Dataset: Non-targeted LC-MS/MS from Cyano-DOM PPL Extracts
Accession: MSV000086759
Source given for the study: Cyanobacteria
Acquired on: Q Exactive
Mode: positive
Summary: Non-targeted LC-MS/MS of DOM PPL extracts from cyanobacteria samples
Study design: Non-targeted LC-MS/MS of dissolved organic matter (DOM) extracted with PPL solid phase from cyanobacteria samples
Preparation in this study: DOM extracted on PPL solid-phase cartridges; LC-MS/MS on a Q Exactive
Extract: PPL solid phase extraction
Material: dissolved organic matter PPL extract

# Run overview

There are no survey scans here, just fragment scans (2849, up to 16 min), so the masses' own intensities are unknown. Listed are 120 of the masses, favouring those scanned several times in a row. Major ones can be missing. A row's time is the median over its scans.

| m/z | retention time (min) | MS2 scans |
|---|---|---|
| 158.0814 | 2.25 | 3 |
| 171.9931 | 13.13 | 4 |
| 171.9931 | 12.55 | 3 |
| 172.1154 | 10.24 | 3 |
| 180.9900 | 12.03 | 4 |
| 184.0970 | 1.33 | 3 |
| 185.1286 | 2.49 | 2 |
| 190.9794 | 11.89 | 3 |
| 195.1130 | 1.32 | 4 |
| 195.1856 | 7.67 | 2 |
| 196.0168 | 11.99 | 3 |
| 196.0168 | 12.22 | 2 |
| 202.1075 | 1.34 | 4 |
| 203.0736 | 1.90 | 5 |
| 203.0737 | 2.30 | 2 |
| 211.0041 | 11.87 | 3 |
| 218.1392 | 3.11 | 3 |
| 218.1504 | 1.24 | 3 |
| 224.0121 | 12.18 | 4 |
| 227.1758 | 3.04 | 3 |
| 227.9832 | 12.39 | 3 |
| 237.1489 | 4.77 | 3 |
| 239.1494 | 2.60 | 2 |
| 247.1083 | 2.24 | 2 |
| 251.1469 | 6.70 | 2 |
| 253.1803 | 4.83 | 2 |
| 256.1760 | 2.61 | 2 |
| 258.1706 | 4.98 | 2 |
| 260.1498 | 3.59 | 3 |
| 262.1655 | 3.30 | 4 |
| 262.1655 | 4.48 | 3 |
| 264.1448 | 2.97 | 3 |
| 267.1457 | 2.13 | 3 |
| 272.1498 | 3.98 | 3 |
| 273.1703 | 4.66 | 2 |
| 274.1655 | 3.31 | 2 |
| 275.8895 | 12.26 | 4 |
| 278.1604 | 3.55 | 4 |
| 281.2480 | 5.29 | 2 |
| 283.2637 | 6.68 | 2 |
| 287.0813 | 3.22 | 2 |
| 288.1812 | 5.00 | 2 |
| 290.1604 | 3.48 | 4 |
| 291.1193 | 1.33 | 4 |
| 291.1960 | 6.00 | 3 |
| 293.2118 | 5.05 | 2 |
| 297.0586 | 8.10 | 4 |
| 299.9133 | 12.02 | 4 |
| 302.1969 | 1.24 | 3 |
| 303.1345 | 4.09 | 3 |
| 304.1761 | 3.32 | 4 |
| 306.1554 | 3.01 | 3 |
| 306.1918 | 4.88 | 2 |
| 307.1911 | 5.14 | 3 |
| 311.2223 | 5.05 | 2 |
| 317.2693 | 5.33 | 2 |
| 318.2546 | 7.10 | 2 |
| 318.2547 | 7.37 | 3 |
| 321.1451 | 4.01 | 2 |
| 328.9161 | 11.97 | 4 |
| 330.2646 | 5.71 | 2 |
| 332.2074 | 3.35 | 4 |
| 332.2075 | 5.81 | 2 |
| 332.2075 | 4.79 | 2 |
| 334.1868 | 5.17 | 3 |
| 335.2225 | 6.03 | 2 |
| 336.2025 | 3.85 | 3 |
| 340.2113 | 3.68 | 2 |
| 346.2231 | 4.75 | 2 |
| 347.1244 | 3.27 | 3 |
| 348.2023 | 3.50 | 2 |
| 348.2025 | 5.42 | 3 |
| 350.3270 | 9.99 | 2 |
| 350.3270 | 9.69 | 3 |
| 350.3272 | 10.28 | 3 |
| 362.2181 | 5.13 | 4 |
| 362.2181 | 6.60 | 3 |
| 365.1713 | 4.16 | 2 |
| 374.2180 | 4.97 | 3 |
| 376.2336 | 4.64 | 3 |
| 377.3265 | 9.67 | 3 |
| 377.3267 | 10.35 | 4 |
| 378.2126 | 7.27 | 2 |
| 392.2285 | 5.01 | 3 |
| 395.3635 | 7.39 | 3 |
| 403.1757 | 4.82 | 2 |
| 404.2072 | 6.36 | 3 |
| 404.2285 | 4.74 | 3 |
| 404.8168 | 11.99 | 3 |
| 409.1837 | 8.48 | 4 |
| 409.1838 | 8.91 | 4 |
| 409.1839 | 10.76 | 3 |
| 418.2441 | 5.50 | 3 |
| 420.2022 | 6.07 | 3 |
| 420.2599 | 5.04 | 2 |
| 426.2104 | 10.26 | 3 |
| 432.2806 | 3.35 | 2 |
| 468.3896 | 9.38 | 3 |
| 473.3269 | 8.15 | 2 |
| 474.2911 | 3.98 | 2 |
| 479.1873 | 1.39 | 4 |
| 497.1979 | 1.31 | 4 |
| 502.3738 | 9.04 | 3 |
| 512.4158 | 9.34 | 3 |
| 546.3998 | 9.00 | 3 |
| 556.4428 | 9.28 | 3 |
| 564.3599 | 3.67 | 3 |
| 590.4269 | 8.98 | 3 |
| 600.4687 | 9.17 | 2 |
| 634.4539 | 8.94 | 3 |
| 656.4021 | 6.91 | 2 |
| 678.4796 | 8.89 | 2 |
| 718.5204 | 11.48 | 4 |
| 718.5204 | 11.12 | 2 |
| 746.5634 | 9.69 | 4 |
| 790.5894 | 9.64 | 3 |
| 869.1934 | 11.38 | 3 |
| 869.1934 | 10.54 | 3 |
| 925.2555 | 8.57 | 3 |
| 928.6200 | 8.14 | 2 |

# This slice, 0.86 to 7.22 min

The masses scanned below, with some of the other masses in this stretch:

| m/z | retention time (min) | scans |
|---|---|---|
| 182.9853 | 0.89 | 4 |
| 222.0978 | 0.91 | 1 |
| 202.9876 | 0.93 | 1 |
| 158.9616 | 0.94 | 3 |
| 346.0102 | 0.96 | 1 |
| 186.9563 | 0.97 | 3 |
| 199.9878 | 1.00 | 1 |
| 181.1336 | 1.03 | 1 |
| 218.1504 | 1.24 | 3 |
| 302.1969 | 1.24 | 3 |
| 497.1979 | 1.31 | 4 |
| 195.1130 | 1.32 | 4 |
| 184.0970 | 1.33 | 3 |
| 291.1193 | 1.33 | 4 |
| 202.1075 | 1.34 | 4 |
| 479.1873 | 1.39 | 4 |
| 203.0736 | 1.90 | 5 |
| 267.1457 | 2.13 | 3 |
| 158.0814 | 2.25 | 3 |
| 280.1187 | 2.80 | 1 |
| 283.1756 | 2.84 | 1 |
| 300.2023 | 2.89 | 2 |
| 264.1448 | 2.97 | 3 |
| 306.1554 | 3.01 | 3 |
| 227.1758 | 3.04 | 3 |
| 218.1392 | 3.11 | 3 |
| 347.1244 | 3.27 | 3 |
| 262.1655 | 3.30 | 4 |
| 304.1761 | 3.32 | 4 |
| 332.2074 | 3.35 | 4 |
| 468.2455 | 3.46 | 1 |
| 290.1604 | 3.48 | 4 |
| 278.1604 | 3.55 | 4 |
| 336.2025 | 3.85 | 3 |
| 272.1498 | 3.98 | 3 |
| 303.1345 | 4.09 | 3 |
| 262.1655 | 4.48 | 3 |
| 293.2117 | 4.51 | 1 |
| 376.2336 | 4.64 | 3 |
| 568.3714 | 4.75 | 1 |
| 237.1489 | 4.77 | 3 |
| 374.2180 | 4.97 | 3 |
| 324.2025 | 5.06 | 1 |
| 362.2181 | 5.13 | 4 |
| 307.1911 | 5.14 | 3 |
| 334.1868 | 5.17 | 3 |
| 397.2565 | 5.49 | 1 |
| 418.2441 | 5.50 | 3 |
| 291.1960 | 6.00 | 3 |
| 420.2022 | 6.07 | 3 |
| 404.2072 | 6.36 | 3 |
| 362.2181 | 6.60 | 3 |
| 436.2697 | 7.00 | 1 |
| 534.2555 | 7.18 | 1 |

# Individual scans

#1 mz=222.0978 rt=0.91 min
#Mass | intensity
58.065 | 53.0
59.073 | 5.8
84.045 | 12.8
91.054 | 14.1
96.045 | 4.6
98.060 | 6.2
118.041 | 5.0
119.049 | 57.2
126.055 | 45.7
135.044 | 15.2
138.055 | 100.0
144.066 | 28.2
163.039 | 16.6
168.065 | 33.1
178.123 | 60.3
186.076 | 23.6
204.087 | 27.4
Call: Tentatively N-acetylglucosamine, CC(=O)NC1C(O)OC(CO)C(O)C1O or a related isomer (C8H15NO6, [M+H]+).
Possible structures for C8H15NO6 [M+H]+ (probability):
- N-acetylglucosamine, CC(=O)NC1C(O)OC(CO)C(O)C1O: 19%
- N-Acetyl-D-Mannosamine, CC(=O)NC(C=O)C(O)C(O)C(O)CO: 11%
- none of these: 70%
Fragment ions:
- 58.065 = C3H8N+ (C5H8O6 lost)
- 84.045 = C4H6NO+ (C4H10O5 lost)
- 91.054 = C7H7+
- 96.045 = C5H6NO+
- 98.060 = C5H8NO+ (C3H8O5 lost)
- 126.055 = C6H8NO2+
- 138.055 = C7H8NO2+
- 144.066 = C6H10NO3+ (C2H6O3 lost)
- 168.065 = C8H10NO3+ (3 H2O lost)
- 186.076 = C8H12NO4+ (2 H2O lost)
- 204.087 = C8H14NO5+ (H2O lost)

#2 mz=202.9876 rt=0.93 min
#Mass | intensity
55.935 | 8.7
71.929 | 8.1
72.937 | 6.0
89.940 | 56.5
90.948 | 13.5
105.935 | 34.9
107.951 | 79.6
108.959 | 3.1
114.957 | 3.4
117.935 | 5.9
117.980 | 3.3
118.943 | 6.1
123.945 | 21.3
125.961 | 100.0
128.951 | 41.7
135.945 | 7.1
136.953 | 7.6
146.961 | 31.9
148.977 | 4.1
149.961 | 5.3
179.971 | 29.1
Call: Likely inorganic or metal-containing ion.

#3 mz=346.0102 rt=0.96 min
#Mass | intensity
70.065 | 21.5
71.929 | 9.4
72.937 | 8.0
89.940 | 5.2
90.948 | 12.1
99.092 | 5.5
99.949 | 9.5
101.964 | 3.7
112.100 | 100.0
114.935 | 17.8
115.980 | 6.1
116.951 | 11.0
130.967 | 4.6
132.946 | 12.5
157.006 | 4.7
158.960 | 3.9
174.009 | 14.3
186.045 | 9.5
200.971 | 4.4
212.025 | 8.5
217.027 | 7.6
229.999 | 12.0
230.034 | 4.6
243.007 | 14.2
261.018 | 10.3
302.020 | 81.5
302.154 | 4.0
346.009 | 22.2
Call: Probably not a sample metabolite as such: iron adduct ion, FeC10H14N2O8+. A better scan would help confirm this.

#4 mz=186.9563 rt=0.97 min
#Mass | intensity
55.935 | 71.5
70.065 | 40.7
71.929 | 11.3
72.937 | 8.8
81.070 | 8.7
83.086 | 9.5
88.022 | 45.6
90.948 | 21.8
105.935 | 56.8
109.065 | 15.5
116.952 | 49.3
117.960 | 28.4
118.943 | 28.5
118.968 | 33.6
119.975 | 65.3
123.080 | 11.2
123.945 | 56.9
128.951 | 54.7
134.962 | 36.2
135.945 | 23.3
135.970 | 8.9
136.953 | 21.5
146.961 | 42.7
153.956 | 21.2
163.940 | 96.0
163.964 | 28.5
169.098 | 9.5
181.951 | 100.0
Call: Likely inorganic or metal-containing ion.

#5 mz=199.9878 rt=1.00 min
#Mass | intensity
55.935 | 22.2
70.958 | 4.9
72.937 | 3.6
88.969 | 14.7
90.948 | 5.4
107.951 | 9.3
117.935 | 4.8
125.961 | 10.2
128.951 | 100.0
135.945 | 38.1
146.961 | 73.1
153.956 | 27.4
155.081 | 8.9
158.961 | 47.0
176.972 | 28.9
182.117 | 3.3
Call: Likely inorganic or metal-containing ion.

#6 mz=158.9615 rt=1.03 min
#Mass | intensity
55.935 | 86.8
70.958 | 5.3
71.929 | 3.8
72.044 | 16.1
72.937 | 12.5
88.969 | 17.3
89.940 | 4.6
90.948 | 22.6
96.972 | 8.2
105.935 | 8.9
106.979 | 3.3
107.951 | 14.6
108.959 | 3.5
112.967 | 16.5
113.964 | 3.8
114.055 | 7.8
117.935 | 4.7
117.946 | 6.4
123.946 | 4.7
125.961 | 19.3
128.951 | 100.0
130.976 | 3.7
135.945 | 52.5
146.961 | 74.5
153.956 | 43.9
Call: Likely salt cluster ion.

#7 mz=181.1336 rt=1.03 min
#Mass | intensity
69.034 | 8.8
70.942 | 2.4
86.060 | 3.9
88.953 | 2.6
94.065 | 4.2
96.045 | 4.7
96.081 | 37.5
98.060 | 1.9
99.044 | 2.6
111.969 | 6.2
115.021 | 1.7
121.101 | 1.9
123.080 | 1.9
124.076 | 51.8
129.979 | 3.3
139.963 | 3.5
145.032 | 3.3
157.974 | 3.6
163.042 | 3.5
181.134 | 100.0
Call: Best ion formula, uncertain: C10H17N2O+.
Fragment ions:
- 69.034 = C4H5O+ (C6H12N2 lost)
- 86.060 = C4H8NO+ (C6H9N lost)
- 94.065 = C6H8N+ (C4H9NO lost)
- 96.045 = C5H6NO+ (C5H11N lost)
- 96.081 = C6H10N+ (C4H7NO lost)
- 124.076 = C7H10NO+ (C3H7N lost)
- 181.134 = C10H17N2O+ (precursor)

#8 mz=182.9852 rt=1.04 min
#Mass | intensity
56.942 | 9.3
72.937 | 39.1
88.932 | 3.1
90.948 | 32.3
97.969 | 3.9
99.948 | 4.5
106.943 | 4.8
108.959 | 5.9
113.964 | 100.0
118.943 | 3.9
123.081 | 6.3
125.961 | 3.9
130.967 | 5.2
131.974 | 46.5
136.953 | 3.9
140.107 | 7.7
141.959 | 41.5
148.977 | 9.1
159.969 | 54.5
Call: Likely inorganic or metal-containing ion.

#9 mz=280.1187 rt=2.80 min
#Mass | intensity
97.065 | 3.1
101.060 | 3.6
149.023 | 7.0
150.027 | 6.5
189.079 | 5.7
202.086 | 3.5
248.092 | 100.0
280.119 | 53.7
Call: The ion is C14H18NO5+.
Fragment ions:
- 149.023 = C8H5O3+ (C6H13NO2 lost)
- 248.092 = C13H14NO4+ (CH4O lost)
- 280.119 = C14H18NO5+ (precursor)

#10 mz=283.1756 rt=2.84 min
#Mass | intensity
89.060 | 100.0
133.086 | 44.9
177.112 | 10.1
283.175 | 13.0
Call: Neutral formula C12H26O7 ([M+H]+); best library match Hexaethylene glycol, SMILES OCCOCCOCCOCCOCCOCCO.
Fragment ions:
- 89.060 = C4H9O2+ (piece *CCOCCO)
- 133.086 = C6H13O3+ (piece *CCOCCOCCO)
- 177.112 = C8H17O4+ (piece *CCOCCOCCOCCO)
- 283.175 = C12H27O7+ (precursor)

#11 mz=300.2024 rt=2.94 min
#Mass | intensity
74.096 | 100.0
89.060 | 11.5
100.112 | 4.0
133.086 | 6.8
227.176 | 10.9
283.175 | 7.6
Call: Appears at about the same time as scan 10, and the two masses fit one molecule, C12H26O7, as [M+H]+ there and [M+NH4]+ here. The ion is then C12H30NO7+.
Fragment ions:
- 89.060 = C4H9O2+
- 133.086 = C6H13O3+
- 283.175 = C12H27O7+ (NH3 lost)

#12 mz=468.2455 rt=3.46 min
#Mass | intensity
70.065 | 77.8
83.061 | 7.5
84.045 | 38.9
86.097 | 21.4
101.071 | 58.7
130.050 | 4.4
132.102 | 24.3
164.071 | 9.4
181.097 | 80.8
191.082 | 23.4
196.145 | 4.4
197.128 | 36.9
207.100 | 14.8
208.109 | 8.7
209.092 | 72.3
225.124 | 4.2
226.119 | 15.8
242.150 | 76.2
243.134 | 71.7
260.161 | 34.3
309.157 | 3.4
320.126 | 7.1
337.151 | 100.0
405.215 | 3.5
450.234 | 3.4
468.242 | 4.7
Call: C21H34N5O7+; most likely C21H33N5O7 as [M+H]+. No structure assigned.
Fragment ions:
- 70.065 = C4H8N+
- 83.061 = C4H7N2+
- 84.045 = C4H6NO+
- 86.097 = C5H12N+
- 101.071 = C4H9N2O+
- 130.050 = C5H8NO3+
- 132.102 = C6H14NO2+
- 164.071 = C9H10NO2+
- 181.097 = C9H13N2O2+
- 191.082 = C10H11N2O2+
- 196.145 = C10H18N3O+
- 197.128 = C10H17N2O2+
- 207.100 = C10H13N3O2+•
- 208.109 = C10H14N3O2+
- 209.092 = C10H13N2O3+
- 225.124 = C11H17N2O3+
- 226.119 = C10H16N3O3+
- 242.150 = C11H20N3O3+
- 243.134 = C11H19N2O4+
- 260.161 = C11H22N3O4+
- 337.151 = C15H21N4O5+ (C6H13NO2 lost)
- 468.242 = C21H34N5O7+ (precursor)

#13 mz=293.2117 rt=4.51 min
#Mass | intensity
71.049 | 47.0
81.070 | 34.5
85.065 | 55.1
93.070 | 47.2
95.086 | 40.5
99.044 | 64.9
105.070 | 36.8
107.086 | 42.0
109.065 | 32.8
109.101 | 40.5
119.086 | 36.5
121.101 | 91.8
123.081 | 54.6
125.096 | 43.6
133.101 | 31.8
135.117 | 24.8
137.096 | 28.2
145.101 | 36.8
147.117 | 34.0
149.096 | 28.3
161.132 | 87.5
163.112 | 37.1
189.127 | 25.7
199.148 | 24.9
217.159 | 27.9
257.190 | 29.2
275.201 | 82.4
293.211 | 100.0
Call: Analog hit: 1-methyl-4-(6-methylhept-5-en-2-yl)-2,3-dioxabicyclo[2.2.2]oct-5-ene | CC(C)=CCCC(C)C12C=CC(C)(CC1)OO2 | [M+H]+ | delta +56.0262 | +C3H4O. (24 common, 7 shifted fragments) That gives C18H28O3 ([M+H]+). Treat the relationship as a lead only.
Fragment ions:
- 71.049 = C4H7O+
- 81.070 = C6H9+
- 85.065 = C5H9O+
- 93.070 = C7H9+
- 95.086 = C7H11+ (C11H18O3 lost)
- 105.070 = C8H9+ (C10H20O3 lost)
- 107.086 = C8H11+ (C10H18O3 lost)
- 109.101 = C8H13+ (C10H16O3 lost)
- 119.086 = C9H11+ (C9H18O3 lost)
- 121.101 = C9H13+ (C9H16O3 lost)
- 123.081 = C8H11O+ (C10H18O2 lost)
- 125.096 = C8H13O+ (C10H16O2 lost)
- 133.101 = C10H13+ (C8H16O3 lost)
- 135.117 = C10H15+ (C8H14O3 lost)
- 137.096 = C9H13O+ (C9H16O2 lost)
- 145.101 = C11H13+ (C7H16O3 lost)
- 147.117 = C11H15+ (C7H14O3 lost)
- 149.096 = C10H13O+ (C8H16O2 lost)
- 161.132 = C12H17+ (C6H12O3 lost)
- 163.112 = C11H15O+ (C7H14O2 lost)
- 189.127 = C13H17O+ (C5H12O2 lost)
- 217.159 = C15H21O+ (C3H8O2 lost)
- 257.190 = C18H25O+ (2 H2O lost)
- 275.201 = C18H27O2+ (H2O lost)
- 293.211 = C18H29O3+ (precursor)

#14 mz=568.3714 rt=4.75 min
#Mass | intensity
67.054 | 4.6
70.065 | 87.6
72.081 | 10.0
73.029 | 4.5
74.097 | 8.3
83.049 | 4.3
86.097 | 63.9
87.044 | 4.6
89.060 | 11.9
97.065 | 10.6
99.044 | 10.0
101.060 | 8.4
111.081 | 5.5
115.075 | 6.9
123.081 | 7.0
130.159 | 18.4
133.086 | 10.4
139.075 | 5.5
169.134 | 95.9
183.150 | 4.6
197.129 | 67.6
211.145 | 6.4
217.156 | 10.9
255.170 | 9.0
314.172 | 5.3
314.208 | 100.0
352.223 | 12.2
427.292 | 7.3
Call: C28H50N5O7+; most likely C28H49N5O7 as [M+H]+. No structure assigned. Class: Polypeptides.
Fragment ions:
- 67.054 = C5H7+
- 70.065 = C4H8N+
- 72.081 = C4H10N+
- 73.029 = C3H5O2+
- 74.097 = C4H12N+
- 83.049 = C5H7O+
- 86.097 = C5H12N+
- 87.044 = C4H7O2+
- 97.065 = C6H9O+
- 99.044 = C5H7O2+
- 101.060 = C5H9O2+
- 111.081 = C7H11O+
- 115.075 = C6H11O2+
- 123.081 = C8H11O+
- 130.159 = C8H20N+
- 139.075 = C8H11O2+
- 169.134 = C9H17N2O+
- 183.150 = C10H19N2O+
- 197.129 = C10H17N2O2+
- 211.145 = C11H19N2O2+
- 217.156 = C10H21N2O3+
- 255.170 = C13H23N2O3+
- 314.172 = C14H24N3O5+
- 314.208 = C15H28N3O4+
- 352.223 = C18H30N3O4+
- 427.292 = C21H39N4O5+ (C7H11NO2 lost)

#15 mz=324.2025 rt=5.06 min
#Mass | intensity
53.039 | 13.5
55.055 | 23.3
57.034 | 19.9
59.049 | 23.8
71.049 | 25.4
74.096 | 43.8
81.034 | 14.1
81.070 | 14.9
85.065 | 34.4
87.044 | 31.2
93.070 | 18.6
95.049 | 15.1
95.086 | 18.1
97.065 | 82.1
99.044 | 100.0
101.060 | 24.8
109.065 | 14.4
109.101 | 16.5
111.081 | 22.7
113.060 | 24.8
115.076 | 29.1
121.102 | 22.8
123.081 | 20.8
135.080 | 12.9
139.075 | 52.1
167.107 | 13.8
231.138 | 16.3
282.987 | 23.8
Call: The ion is C14H30NO7+.
Fragment ions:
- 53.039 = C4H5+
- 55.055 = C4H7+
- 57.034 = C3H5O+
- 59.049 = C3H7O+
- 71.049 = C4H7O+
- 81.034 = C5H5O+
- 81.070 = C6H9+
- 85.065 = C5H9O+
- 87.044 = C4H7O2+
- 93.070 = C7H9+
- 95.049 = C6H7O+
- 95.086 = C7H11+
- 97.065 = C6H9O+
- 99.044 = C5H7O2+
- 101.060 = C5H9O2+
- 109.065 = C7H9O+
- 109.101 = C8H13+
- 111.081 = C7H11O+
- 113.060 = C6H9O2+
- 115.076 = C6H11O2+
- 121.102 = C9H13+
- 123.081 = C8H11O+
- 135.080 = C9H11O+
- 139.075 = C8H11O2+
- 167.107 = C10H15O2+

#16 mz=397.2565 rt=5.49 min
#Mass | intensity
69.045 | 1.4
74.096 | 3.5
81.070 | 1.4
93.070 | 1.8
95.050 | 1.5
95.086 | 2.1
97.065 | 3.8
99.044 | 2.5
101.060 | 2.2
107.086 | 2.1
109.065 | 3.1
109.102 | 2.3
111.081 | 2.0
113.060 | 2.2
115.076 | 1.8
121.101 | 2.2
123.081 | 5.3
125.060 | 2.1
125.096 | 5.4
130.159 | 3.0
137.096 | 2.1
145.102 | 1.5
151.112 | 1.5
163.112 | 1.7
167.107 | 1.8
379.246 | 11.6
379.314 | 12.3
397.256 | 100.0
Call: Losses from the precursor: H2O to 379.246. Small ions: 163.112 C11H15O+, 145.102 C11H13+, 130.159 C8H20N+, 121.101 C9H13+, 115.076 C6H11O2+, 111.081 C7H11O+, 109.102 C8H13+, 109.065 C7H9O+, 107.086 C8H11+, 101.060 C5H9O2+, 99.044 C5H7O2+, 97.065 C6H9O+, 95.086 C7H11+, 95.050 C6H7O+, 93.070 C7H9+, 81.070 C6H9+, 74.096 C4H12N+, 69.045 C3H5N2+. No formula scored well. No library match.

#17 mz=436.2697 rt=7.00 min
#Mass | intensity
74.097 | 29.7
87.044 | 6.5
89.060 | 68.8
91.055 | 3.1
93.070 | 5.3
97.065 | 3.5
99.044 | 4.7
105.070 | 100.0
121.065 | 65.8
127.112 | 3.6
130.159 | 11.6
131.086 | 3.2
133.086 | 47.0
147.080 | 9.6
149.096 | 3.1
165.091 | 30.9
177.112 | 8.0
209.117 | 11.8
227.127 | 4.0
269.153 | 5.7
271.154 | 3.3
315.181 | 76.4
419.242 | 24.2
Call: The ion is C24H38NO6+.
Fragment ions:
- 87.044 = C4H7O2+
- 93.070 = C7H9+
- 99.044 = C5H7O2+
- 105.070 = C8H9+
- 121.065 = C8H9O+
- 147.080 = C10H11O+
- 165.091 = C10H13O2+
- 209.117 = C12H17O3+
- 315.181 = C16H27O6+ (C8H11N lost)
- 419.242 = C24H35O6+ (NH3 lost)

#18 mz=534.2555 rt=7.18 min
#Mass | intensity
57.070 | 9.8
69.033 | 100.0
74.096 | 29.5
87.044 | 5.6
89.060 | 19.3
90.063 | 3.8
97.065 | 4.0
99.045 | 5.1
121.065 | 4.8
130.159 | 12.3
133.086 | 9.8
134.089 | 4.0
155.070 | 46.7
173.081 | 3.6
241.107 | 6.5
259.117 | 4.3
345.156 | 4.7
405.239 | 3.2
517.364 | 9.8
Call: The ion is C24H40NO12+.
Fragment ions:
- 57.070 = C4H9+
- 69.033 = C4H5O+
- 87.044 = C4H7O2+
- 89.060 = C4H9O2+
- 97.065 = C6H9O+
- 99.045 = C5H7O2+
- 121.065 = C8H9O+
- 133.086 = C6H13O3+
- 155.070 = C8H11O3+
- 241.107 = C12H17O5+
- 259.117 = C12H19O6+
- 345.156 = C16H25O8+ (C8H15NO4 lost)

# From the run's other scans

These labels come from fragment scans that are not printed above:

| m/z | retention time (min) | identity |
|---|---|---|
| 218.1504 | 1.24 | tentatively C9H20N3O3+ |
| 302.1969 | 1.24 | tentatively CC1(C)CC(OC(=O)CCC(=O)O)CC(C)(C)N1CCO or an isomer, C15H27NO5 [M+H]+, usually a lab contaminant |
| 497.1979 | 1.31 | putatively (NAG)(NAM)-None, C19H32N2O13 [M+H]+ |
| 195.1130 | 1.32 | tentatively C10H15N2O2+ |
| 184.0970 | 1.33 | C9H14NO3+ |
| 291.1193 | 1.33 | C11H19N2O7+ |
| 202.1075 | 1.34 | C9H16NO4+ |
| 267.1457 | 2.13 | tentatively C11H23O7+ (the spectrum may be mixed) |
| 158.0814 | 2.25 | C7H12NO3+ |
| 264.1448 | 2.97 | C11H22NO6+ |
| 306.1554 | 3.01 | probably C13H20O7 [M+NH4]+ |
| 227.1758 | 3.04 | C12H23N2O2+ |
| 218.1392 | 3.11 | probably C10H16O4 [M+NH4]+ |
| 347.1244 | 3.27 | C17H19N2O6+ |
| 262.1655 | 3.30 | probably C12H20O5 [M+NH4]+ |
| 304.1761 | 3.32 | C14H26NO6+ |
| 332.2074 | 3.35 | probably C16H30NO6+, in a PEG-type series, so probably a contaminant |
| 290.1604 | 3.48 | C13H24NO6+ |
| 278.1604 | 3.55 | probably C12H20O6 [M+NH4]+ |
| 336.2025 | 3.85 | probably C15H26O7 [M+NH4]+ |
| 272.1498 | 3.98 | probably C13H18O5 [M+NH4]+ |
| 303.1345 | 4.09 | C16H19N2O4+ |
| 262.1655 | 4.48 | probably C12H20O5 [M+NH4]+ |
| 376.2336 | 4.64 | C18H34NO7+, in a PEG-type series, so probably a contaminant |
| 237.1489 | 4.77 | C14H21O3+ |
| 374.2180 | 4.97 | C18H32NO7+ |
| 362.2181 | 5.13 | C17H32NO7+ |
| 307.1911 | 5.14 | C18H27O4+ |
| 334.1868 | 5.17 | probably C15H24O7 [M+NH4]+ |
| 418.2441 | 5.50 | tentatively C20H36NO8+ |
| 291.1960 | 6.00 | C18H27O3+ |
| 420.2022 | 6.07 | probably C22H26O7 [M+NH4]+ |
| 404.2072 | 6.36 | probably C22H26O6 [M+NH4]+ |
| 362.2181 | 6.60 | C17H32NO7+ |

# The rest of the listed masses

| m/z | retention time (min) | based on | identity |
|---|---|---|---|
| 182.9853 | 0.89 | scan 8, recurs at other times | probably an inorganic or metal-containing ion (perhaps background, or a peak's tail) |
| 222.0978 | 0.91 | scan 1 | tentatively N-acetylglucosamine or an isomer, C8H15NO6 [M+H]+ |
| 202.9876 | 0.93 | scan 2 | probably an inorganic or metal-containing ion |
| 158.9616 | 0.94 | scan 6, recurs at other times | probably a salt cluster ion (perhaps background, or a peak's tail) |
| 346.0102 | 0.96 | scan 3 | probably an iron adduct ion |
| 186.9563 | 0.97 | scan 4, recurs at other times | probably an inorganic or metal-containing ion (perhaps background, or a peak's tail) |
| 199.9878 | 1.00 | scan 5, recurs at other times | probably an inorganic or metal-containing ion (perhaps background, or a peak's tail) |
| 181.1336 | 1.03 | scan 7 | tentatively C10H17N2O+ |
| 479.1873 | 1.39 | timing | probably [M+H-H2O]+ of the molecule that gives 497.1979 (putatively (NAG)(NAM)-None) |
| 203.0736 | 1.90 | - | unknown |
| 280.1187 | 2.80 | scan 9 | C14H18NO5+ |
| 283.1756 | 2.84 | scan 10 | putatively Hexaethylene glycol, C12H26O7 [M+H]+, usually a lab contaminant |
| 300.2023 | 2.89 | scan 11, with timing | probably [M+NH4]+ of the molecule that gives 283.1756 (putatively Hexaethylene glycol), usually a lab contaminant |
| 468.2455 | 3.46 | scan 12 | probably C21H33N5O7 [M+H]+ |
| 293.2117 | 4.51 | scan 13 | probably C18H28O3 [M+H]+ |
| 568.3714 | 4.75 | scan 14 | probably C28H49N5O7 [M+H]+ |
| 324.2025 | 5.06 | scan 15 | C14H30NO7+ |
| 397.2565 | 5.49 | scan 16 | unknown |
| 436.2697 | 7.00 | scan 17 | C24H38NO6+, in a PEG-type series, so probably a contaminant |
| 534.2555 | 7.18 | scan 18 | C24H40NO12+ |

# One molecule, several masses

- At 1.31 min, 2 masses probably come from one molecule, putatively (NAG)(NAM)-None (C19H32N2O13): 497.1979 [M+H]+ and 479.1873 [M+H-H2O]+.
- At 2.84 min, 2 masses probably come from one molecule, putatively Hexaethylene glycol (C12H26O7), usually a lab contaminant: 283.1756 [M+H]+ and 300.2023 [M+NH4]+.